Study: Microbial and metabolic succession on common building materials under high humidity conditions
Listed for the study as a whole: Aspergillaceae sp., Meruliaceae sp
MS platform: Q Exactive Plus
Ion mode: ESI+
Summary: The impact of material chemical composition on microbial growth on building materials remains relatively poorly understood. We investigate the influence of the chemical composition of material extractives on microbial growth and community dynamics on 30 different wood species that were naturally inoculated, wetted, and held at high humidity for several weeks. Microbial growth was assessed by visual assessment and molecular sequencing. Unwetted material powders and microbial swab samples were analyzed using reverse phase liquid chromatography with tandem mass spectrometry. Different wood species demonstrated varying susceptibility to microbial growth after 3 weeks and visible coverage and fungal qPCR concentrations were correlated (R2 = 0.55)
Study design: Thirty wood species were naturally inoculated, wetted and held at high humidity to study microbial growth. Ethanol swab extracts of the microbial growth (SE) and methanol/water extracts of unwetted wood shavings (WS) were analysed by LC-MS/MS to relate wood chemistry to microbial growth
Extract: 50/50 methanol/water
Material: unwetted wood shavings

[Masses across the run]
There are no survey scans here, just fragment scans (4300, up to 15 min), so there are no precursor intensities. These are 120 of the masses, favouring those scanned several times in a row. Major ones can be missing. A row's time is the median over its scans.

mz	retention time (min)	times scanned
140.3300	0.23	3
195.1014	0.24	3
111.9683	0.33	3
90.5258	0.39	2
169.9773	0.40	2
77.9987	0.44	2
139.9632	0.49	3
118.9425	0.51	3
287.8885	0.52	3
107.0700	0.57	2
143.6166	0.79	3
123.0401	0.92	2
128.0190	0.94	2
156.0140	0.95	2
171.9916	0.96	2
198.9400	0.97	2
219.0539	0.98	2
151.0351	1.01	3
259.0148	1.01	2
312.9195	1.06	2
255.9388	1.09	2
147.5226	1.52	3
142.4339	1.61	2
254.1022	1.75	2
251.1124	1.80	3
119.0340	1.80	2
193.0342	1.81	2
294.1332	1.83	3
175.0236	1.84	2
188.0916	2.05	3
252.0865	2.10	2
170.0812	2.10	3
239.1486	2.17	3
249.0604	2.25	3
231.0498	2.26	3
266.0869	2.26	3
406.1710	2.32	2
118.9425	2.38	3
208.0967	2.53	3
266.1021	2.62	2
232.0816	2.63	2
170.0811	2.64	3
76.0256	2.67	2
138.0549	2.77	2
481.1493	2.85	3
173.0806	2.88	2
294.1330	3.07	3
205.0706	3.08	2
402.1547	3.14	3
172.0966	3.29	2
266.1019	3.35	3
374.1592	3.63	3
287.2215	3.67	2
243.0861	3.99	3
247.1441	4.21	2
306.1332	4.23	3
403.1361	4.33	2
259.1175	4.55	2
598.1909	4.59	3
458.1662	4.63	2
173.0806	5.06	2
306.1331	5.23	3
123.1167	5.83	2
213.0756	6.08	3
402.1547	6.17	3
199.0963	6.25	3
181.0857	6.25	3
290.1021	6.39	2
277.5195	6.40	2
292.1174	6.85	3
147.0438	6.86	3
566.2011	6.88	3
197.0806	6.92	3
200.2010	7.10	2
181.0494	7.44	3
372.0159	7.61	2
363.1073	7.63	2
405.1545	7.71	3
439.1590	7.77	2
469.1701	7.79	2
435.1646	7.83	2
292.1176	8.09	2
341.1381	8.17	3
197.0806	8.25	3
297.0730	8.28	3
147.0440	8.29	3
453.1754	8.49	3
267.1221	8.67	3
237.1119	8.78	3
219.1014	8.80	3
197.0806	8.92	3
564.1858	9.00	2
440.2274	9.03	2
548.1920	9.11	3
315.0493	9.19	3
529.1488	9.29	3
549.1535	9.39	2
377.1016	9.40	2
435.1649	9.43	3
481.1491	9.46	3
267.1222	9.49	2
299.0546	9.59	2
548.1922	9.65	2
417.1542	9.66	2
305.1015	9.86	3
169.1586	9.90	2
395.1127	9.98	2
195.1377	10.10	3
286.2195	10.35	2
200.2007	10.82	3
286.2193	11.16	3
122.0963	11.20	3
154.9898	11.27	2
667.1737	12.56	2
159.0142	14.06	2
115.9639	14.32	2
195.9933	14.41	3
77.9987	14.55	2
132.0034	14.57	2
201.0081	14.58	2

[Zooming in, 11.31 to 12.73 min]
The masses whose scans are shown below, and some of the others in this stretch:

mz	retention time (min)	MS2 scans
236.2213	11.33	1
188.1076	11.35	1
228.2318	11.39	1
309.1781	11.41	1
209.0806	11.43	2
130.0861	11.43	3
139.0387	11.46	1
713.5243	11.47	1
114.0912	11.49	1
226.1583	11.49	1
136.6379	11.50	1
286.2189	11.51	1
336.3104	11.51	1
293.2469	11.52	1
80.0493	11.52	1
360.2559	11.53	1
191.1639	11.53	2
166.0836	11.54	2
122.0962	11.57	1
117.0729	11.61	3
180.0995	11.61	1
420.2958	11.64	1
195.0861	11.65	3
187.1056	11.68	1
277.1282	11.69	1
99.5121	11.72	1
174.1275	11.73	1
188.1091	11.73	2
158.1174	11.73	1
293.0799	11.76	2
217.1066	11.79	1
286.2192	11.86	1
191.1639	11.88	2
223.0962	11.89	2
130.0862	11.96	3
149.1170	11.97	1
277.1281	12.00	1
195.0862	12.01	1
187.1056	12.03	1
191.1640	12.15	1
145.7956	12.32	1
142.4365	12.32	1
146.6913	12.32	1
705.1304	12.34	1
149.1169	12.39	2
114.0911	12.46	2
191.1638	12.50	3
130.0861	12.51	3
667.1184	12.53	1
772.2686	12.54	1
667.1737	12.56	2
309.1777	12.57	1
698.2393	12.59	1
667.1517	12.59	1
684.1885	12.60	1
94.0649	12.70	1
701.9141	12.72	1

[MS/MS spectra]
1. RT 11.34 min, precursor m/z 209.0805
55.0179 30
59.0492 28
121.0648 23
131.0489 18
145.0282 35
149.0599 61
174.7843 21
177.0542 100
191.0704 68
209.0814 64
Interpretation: Level 3: C11H12O4 | [M+H]+ | Sinapaldehyde or isomer | COc1cc(C=CC=O)cc(OC)c1O.
Peak assignments: 209.0814: C11H13O4+ (precursor); 191.0704: C11H11O3+; 177.0542: C10H9O3+; 149.0599: C9H9O2+; 145.0282: C9H5O2+; 131.0489: C9H7O+; 121.0648: C8H9O+; 55.0179: C3H3O+

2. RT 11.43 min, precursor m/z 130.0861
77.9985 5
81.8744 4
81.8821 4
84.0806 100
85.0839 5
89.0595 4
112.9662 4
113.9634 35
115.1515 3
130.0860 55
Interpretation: Likely formula C6H11NO2 ([M+H]+, ion C6H12NO2+).
Peak assignments: 130.0860: C6H12NO2+ (precursor); 84.0806: C5H10N+
Structure candidates for C6H11NO2 [M+H]+, most likely first: Pipecolic acid, O=C(O)C1CCCCN1, p=0.11; cycloleucine, NC1(C(=O)O)CCCC1, p=0.04; none of these, p=0.85

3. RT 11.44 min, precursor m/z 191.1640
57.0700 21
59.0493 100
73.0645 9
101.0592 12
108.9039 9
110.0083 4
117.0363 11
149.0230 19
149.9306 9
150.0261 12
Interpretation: Likely formula C10H22O3 ([M+H]+, ion C10H23O3+).
Peak assignments: 101.0592: C5H9O2+; 73.0645: C4H9O+; 59.0493: C3H7O+; 57.0700: C4H9+
Structure candidates for C10H22O3 [M+H]+, most likely first: 1-(1-butoxypropan-2-yloxy)propan-2-ol, CCCCOCC(C)OCC(C)O, p=0.17; 3-(3-butoxypropoxy)propan-1-ol, CCCCOCCCOCCCO (in silico), p=0.03; none of these, p=0.80

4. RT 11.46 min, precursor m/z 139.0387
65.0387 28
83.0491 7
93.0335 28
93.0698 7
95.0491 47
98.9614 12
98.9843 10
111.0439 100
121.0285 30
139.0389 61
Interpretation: Ion formula C7H7O3+; adduct and structure open.
Peak assignments: 139.0389: C7H7O3+ (precursor); 121.0285: C7H5O2+; 111.0439: C6H7O2+; 95.0491: C6H7O+; 93.0335: C6H5O+; 83.0491: C5H7O+; 65.0387: C5H5+

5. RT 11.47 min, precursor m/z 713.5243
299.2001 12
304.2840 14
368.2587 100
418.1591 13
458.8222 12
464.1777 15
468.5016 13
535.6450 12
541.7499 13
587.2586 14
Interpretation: Candidate ion formulas, none certain: C46H69N2O4+ 0.11.

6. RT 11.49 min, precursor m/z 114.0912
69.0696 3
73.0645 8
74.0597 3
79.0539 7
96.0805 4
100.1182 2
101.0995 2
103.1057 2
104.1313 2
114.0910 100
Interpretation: Ion formula C6H12NO+; adduct and structure open.
Peak assignments: 114.0910: C6H12NO+ (precursor); 96.0805: C6H10N+; 79.0539: C6H7+; 74.0597: C3H8NO+; 73.0645: C4H9O+; 69.0696: C5H9+

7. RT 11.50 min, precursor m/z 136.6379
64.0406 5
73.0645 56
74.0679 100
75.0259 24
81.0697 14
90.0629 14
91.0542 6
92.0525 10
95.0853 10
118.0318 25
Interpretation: No confident match or formula.

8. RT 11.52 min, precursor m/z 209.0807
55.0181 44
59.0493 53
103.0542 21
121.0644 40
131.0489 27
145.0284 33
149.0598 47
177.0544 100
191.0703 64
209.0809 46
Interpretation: Ion formula C11H13O4+; adduct and structure open.
Peak assignments: 209.0809: C11H13O4+ (precursor); 191.0703: C11H11O3+; 177.0544: C10H9O3+; 149.0598: C9H9O2+; 145.0284: C9H5O2+; 131.0489: C9H7O+; 121.0644: C8H9O+; 103.0542: C8H7+; 59.0493: C3H7O+; 55.0181: C3H3O+
Structure candidates for C11H12O4 [M+H]+, most likely first: Sinapaldehyde, COc1cc(C=CC=O)cc(OC)c1O, p=0.19; Methyl ferulate, COC(=O)C=Cc1ccc(O)c(OC)c1, p=0.06; none of these, p=0.75

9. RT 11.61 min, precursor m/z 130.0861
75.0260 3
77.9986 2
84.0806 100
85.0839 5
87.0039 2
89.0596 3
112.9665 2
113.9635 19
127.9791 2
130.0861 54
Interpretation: Likely formula C6H11NO2 ([M+H]+, ion C6H12NO2+).
Peak assignments: 130.0861: C6H12NO2+ (precursor); 84.0806: C5H10N+

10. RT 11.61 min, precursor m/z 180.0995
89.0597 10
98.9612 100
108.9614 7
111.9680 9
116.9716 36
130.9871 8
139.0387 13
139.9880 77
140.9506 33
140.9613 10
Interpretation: By mass alone: 89.0597 C4H9O2+.

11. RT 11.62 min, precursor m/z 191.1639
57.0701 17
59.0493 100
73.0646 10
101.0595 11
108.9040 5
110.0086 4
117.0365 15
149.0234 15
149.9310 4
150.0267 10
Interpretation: Likely formula C10H22O3 ([M+H]+, ion C10H23O3+).
Peak assignments: 101.0595: C5H9O2+; 73.0646: C4H9O+; 59.0493: C3H7O+; 57.0701: C4H9+
Structure candidates for C10H22O3 [M+H]+, most likely first: 1-(1-butoxypropan-2-yloxy)propan-2-ol, CCCCOCC(C)OCC(C)O, p=0.17; 3-(3-butoxypropoxy)propan-1-ol, CCCCOCCCOCCCO (in silico), p=0.03; none of these, p=0.80

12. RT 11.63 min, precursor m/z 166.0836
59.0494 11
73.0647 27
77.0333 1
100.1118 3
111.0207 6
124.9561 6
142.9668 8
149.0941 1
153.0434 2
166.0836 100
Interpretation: Ion formula C7H13NNaO2+; adduct and structure open. Another ion of the same compound would help confirm this.
Peak assignments: 166.0836: C7H13NNaO2+ (precursor); 73.0647: C4H9O+; 59.0494: C3H7O+

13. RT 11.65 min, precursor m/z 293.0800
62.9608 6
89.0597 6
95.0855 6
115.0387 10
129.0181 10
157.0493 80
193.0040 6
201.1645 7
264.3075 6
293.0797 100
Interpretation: Candidate ion formulas, none certain: C10H17N2O6S+ 0.71; C18H13O4+ 0.29. If right, neutral C10H16N2O6S, [M+H]+. Assuming C10H17N2O6S+: peaks explained: 157.0493 C7H9O4+, 129.0181 C5H5O4+, 115.0387 C5H7O3+, 95.0855 C7H11+, 89.0597 C4H9O2+.

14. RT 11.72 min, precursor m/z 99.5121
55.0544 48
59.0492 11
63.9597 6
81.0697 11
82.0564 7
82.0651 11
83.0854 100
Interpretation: Unassigned.

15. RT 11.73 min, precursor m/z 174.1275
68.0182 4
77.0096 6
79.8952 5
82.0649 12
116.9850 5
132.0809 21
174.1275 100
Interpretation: Likely formula C12H15N ([M+H]+, ion C12H16N+).
Peak assignments: 174.1275: C12H16N+ (precursor); 132.0809: C9H10N+; 82.0649: C5H8N+

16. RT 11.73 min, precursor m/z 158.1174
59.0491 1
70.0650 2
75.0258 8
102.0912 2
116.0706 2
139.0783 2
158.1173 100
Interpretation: Likely formula C8H15NO2 ([M+H]+, ion C8H16NO2+).

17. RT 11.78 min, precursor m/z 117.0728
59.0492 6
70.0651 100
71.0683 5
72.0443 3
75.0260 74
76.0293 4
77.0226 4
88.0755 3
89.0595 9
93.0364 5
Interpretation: Precursor loses C3H6 to 75.0260.

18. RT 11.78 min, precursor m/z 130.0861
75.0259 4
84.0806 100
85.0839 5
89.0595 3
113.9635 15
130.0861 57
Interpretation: Likely formula C6H11NO2 ([M+H]+, ion C6H12NO2+).
Peak assignments: 130.0861: C6H12NO2+ (precursor); 84.0806: C5H10N+

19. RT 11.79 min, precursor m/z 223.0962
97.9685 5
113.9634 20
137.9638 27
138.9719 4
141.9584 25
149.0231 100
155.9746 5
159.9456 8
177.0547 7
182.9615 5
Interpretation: Tentatively Diethyl phthalate, CCOC(=O)c1ccccc1C(=O)OCC (C12H14O4, [M+H]+).
Peak assignments: 177.0547: C10H9O3+; 149.0231: C8H5O3+
Structure candidates for C12H14O4 [M+H]+, most likely first: Diethyl phthalate, CCOC(=O)c1ccccc1C(=O)OCC, p=0.62; none of these, p=0.38

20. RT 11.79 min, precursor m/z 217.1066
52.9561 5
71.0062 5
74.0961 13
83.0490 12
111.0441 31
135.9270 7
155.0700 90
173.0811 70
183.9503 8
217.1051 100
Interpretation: By mass alone: 155.0700 C8H11O3+, 111.0441 C6H7O2+, 83.0490 C5H7O+, 74.0961 C4H12N+.

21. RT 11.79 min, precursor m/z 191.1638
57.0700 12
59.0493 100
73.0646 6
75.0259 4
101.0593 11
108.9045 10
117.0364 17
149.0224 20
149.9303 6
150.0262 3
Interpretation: Likely formula C10H22O3 ([M+H]+, ion C10H23O3+).
Peak assignments: 101.0593: C5H9O2+; 73.0646: C4H9O+; 59.0493: C3H7O+; 57.0700: C4H9+
Structure candidates for C10H22O3 [M+H]+, most likely first: 1-(1-butoxypropan-2-yloxy)propan-2-ol, CCCCOCC(C)OCC(C)O, p=0.17; 3-(3-butoxypropoxy)propan-1-ol, CCCCOCCCOCCCO (in silico), p=0.03; none of these, p=0.80

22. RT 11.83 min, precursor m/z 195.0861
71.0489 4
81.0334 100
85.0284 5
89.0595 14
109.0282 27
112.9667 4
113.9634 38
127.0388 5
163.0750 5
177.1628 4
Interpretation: Likely formula C7H14O6 ([M+H]+, ion C7H15O6+).
Peak assignments: 127.0388: C6H7O3+; 109.0282: C6H5O2+; 89.0595: C4H9O2+; 85.0284: C4H5O2+; 81.0334: C5H5O+
Structure candidates for C7H14O6 [M+H]+, most likely first: Quebrachitol, COC1C(O)C(O)C(O)C(O)C1O, p=0.20; none of these, p=0.80

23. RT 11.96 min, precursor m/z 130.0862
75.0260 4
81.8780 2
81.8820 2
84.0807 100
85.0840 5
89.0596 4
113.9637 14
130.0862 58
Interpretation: Likely formula C6H11NO2 ([M+H]+, ion C6H12NO2+).
Peak assignments: 130.0862: C6H12NO2+ (precursor); 84.0807: C5H10N+

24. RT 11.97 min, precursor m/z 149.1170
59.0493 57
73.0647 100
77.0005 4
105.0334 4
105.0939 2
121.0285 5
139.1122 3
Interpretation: Likely formula C7H16O3 ([M+H]+, ion C7H17O3+). Class: Organooxygen compounds.
Peak assignments: 73.0647: C4H9O+; 59.0493: C3H7O+
Structure candidates for C7H16O3 [M+H]+, most likely first: 1-(1-methoxypropan-2-yloxy)propan-2-ol, COCC(C)OCC(C)O, p=0.21; 2-(2-methoxypropoxy)propan-1-ol, COC(C)COC(C)CO, p=0.03; none of these, p=0.76

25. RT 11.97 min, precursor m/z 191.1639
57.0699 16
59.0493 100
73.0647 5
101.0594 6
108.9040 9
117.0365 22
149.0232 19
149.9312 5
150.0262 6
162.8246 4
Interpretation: Likely formula C10H22O3 ([M+H]+, ion C10H23O3+). Class: Organooxygen compounds.
Peak assignments: 101.0594: C5H9O2+; 73.0647: C4H9O+; 59.0493: C3H7O+; 57.0699: C4H9+
Structure candidates for C10H22O3 [M+H]+, most likely first: 1-(1-butoxypropan-2-yloxy)propan-2-ol, CCCCOCC(C)OCC(C)O, p=0.17; 3-(3-butoxypropoxy)propan-1-ol, CCCCOCCCOCCCO (in silico), p=0.03; none of these, p=0.80

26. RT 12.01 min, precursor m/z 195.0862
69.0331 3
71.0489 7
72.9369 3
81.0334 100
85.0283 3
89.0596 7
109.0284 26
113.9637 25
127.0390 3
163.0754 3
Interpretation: Likely formula C7H14O6 ([M+H]+, ion C7H15O6+).
Peak assignments: 109.0284: C6H5O2+; 89.0596: C4H9O2+; 81.0334: C5H5O+; 71.0489: C4H7O+
Structure candidates for C7H14O6 [M+H]+, most likely first: Quebrachitol, COC1C(O)C(O)C(O)C(O)C1O, p=0.20; none of these, p=0.80

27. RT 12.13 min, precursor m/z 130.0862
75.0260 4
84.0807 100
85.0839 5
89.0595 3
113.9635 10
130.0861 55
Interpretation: Likely formula C6H11NO2 ([M+H]+, ion C6H12NO2+).
Peak assignments: 130.0861: C6H12NO2+ (precursor); 84.0807: C5H10N+

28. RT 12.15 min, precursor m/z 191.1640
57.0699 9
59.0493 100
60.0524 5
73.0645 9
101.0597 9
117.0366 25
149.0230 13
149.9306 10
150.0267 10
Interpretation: Likely formula C10H22O3 ([M+H]+, ion C10H23O3+).
Peak assignments: 101.0597: C5H9O2+; 73.0645: C4H9O+; 59.0493: C3H7O+; 57.0699: C4H9+
Structure candidates for C10H22O3 [M+H]+, most likely first: 1-(1-butoxypropan-2-yloxy)propan-2-ol, CCCCOCC(C)OCC(C)O, p=0.17; 3-(3-butoxypropoxy)propan-1-ol, CCCCOCCCOCCCO (in silico), p=0.03; none of these, p=0.80

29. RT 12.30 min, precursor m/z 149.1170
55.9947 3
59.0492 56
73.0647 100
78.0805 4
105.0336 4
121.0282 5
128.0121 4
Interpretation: Likely formula C7H16O3 ([M+H]+, ion C7H17O3+).
Peak assignments: 73.0647: C4H9O+; 59.0492: C3H7O+
Structure candidates for C7H16O3 [M+H]+, most likely first: 1-(1-methoxypropan-2-yloxy)propan-2-ol, COCC(C)OCC(C)O, p=0.21; 2-(2-methoxypropoxy)propan-1-ol, COC(C)COC(C)CO, p=0.03; none of these, p=0.76

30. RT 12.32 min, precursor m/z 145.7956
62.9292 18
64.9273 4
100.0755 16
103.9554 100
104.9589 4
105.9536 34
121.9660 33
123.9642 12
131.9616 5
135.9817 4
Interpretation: Likely inorganic or metal-containing ion.

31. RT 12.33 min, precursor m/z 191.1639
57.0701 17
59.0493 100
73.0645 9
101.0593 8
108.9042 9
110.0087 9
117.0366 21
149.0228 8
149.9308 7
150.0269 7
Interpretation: Likely formula C10H22O3 ([M+H]+, ion C10H23O3+).
Peak assignments: 101.0593: C5H9O2+; 73.0645: C4H9O+; 59.0493: C3H7O+; 57.0701: C4H9+
Structure candidates for C10H22O3 [M+H]+, most likely first: 1-(1-butoxypropan-2-yloxy)propan-2-ol, CCCCOCC(C)OCC(C)O, p=0.17; 3-(3-butoxypropoxy)propan-1-ol, CCCCOCCCOCCCO (in silico), p=0.03; none of these, p=0.80

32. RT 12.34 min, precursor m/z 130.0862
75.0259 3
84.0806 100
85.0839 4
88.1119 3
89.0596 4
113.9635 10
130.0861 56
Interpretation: Likely formula C6H11NO2 ([M+H]+, ion C6H12NO2+).
Peak assignments: 130.0861: C6H12NO2+ (precursor); 89.0596: C4H9O2+; 84.0806: C5H10N+

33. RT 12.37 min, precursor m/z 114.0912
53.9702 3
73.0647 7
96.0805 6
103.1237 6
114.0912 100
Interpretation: Ion formula C6H12NO+; adduct and structure open.
Peak assignments: 114.0912: C6H12NO+ (precursor); 96.0805: C6H10N+; 73.0647: C4H9O+

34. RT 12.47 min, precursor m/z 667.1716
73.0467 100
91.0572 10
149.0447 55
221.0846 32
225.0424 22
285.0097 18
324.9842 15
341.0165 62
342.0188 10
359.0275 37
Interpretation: Likely siloxane background ion.

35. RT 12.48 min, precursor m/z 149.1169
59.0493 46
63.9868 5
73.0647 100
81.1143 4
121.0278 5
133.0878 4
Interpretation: Likely formula C7H16O3 ([M+H]+, ion C7H17O3+). Class: Organooxygen compounds.
Peak assignments: 73.0647: C4H9O+; 59.0493: C3H7O+
Structure candidates for C7H16O3 [M+H]+, most likely first: 1-(1-methoxypropan-2-yloxy)propan-2-ol, COCC(C)OCC(C)O, p=0.21; 2-(2-methoxypropoxy)propan-1-ol, COC(C)COC(C)CO, p=0.03; none of these, p=0.76

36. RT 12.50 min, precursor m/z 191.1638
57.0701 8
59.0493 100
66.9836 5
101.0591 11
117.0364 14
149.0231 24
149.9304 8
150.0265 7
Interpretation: Likely formula C10H22O3 ([M+H]+, ion C10H23O3+).
Peak assignments: 101.0591: C5H9O2+; 59.0493: C3H7O+; 57.0701: C4H9+
Structure candidates for C10H22O3 [M+H]+, most likely first: 1-(1-butoxypropan-2-yloxy)propan-2-ol, CCCCOCC(C)OCC(C)O, p=0.17; 3-(3-butoxypropoxy)propan-1-ol, CCCCOCCCOCCCO (in silico), p=0.03; none of these, p=0.80

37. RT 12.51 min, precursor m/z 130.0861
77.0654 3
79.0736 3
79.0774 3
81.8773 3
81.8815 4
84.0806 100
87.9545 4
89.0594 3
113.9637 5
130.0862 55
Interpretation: Likely formula C6H11NO2 ([M+H]+, ion C6H12NO2+).
Peak assignments: 130.0862: C6H12NO2+ (precursor); 84.0806: C5H10N+

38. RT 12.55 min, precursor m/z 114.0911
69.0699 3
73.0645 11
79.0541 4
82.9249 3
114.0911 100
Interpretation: Ion formula C6H12NO+; adduct and structure open.
Peak assignments: 114.0911: C6H12NO+ (precursor); 79.0541: C6H7+; 73.0645: C4H9O+; 69.0699: C5H9+

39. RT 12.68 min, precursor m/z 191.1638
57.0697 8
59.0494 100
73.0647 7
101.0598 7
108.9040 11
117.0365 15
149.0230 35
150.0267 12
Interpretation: Likely formula C10H22O3 ([M+H]+, ion C10H23O3+).
Peak assignments: 101.0598: C5H9O2+; 73.0647: C4H9O+; 59.0494: C3H7O+; 57.0697: C4H9+
Structure candidates for C10H22O3 [M+H]+, most likely first: 1-(1-butoxypropan-2-yloxy)propan-2-ol, CCCCOCC(C)OCC(C)O, p=0.17; 3-(3-butoxypropoxy)propan-1-ol, CCCCOCCCOCCCO (in silico), p=0.03; none of these, p=0.80

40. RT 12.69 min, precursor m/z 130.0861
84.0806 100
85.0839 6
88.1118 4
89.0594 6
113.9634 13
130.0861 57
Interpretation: Likely formula C6H11NO2 ([M+H]+, ion C6H12NO2+).
Peak assignments: 130.0861: C6H12NO2+ (precursor); 89.0594: C4H9O2+; 84.0806: C5H10N+

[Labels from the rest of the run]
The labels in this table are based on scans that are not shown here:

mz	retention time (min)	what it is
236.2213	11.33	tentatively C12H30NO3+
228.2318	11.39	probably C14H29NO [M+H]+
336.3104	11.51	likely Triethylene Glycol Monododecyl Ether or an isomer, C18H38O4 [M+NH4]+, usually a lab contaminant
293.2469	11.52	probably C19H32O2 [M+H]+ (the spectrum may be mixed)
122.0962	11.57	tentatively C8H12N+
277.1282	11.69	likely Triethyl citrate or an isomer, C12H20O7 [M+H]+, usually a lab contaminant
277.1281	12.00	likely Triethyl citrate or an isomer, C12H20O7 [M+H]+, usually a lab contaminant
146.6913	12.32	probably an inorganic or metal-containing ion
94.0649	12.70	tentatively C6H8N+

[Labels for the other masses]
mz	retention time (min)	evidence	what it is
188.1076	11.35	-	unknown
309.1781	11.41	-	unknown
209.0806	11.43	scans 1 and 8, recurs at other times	tentatively Sinapaldehyde or an isomer, C11H12O4 [M+H]+ (perhaps background, or a peak's tail)
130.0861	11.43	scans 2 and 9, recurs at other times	probably C6H11NO2 [M+H]+ (perhaps background, or a peak's tail)
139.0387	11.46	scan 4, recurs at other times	C7H7O3+ (perhaps background, or a peak's tail)
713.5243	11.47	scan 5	unknown
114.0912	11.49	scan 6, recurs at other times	C6H12NO+ (perhaps background, or a peak's tail)
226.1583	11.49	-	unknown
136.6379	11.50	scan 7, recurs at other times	unknown (perhaps background, or a peak's tail)
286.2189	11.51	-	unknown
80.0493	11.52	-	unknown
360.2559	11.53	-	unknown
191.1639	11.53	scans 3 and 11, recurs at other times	probably C10H22O3 [M+H]+ (perhaps background, or a peak's tail)
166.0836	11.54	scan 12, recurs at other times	probably C7H13NNaO2+ (perhaps background, or a peak's tail)
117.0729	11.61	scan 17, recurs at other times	unknown (perhaps background, or a peak's tail)
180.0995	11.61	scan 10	unknown
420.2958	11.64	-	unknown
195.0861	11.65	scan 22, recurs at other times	probably C7H14O6 [M+H]+ (perhaps background, or a peak's tail)
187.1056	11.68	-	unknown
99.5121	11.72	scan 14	unknown
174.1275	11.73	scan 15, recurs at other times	probably C12H15N [M+H]+ (perhaps background, or a peak's tail)
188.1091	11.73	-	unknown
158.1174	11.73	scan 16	probably C8H15NO2 [M+H]+
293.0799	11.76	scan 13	unknown
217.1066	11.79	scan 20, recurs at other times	unknown (perhaps background, or a peak's tail)
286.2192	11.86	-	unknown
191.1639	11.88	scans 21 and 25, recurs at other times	probably C10H22O3 [M+H]+ (perhaps background, or a peak's tail)
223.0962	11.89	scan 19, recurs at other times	tentatively Diethyl phthalate, C12H14O4 [M+H]+, usually a lab contaminant (perhaps background, or a peak's tail)
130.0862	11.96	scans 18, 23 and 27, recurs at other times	probably C6H11NO2 [M+H]+ (perhaps background, or a peak's tail)
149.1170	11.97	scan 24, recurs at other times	probably C7H16O3 [M+H]+ (perhaps background, or a peak's tail)
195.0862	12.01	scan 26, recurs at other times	probably C7H14O6 [M+H]+ (perhaps background, or a peak's tail)
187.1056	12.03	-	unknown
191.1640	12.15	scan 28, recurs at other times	probably C10H22O3 [M+H]+ (perhaps background, or a peak's tail)
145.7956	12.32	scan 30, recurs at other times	probably an inorganic or metal-containing ion (perhaps background, or a peak's tail)
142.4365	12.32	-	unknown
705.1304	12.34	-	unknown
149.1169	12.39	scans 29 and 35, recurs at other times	probably C7H16O3 [M+H]+ (perhaps background, or a peak's tail)
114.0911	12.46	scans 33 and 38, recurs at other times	C6H12NO+ (perhaps background, or a peak's tail)
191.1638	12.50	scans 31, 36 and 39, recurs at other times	probably C10H22O3 [M+H]+ (perhaps background, or a peak's tail)
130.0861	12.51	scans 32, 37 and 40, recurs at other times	probably C6H11NO2 [M+H]+ (perhaps background, or a peak's tail)
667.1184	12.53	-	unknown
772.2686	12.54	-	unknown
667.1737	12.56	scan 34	probably a siloxane background ion
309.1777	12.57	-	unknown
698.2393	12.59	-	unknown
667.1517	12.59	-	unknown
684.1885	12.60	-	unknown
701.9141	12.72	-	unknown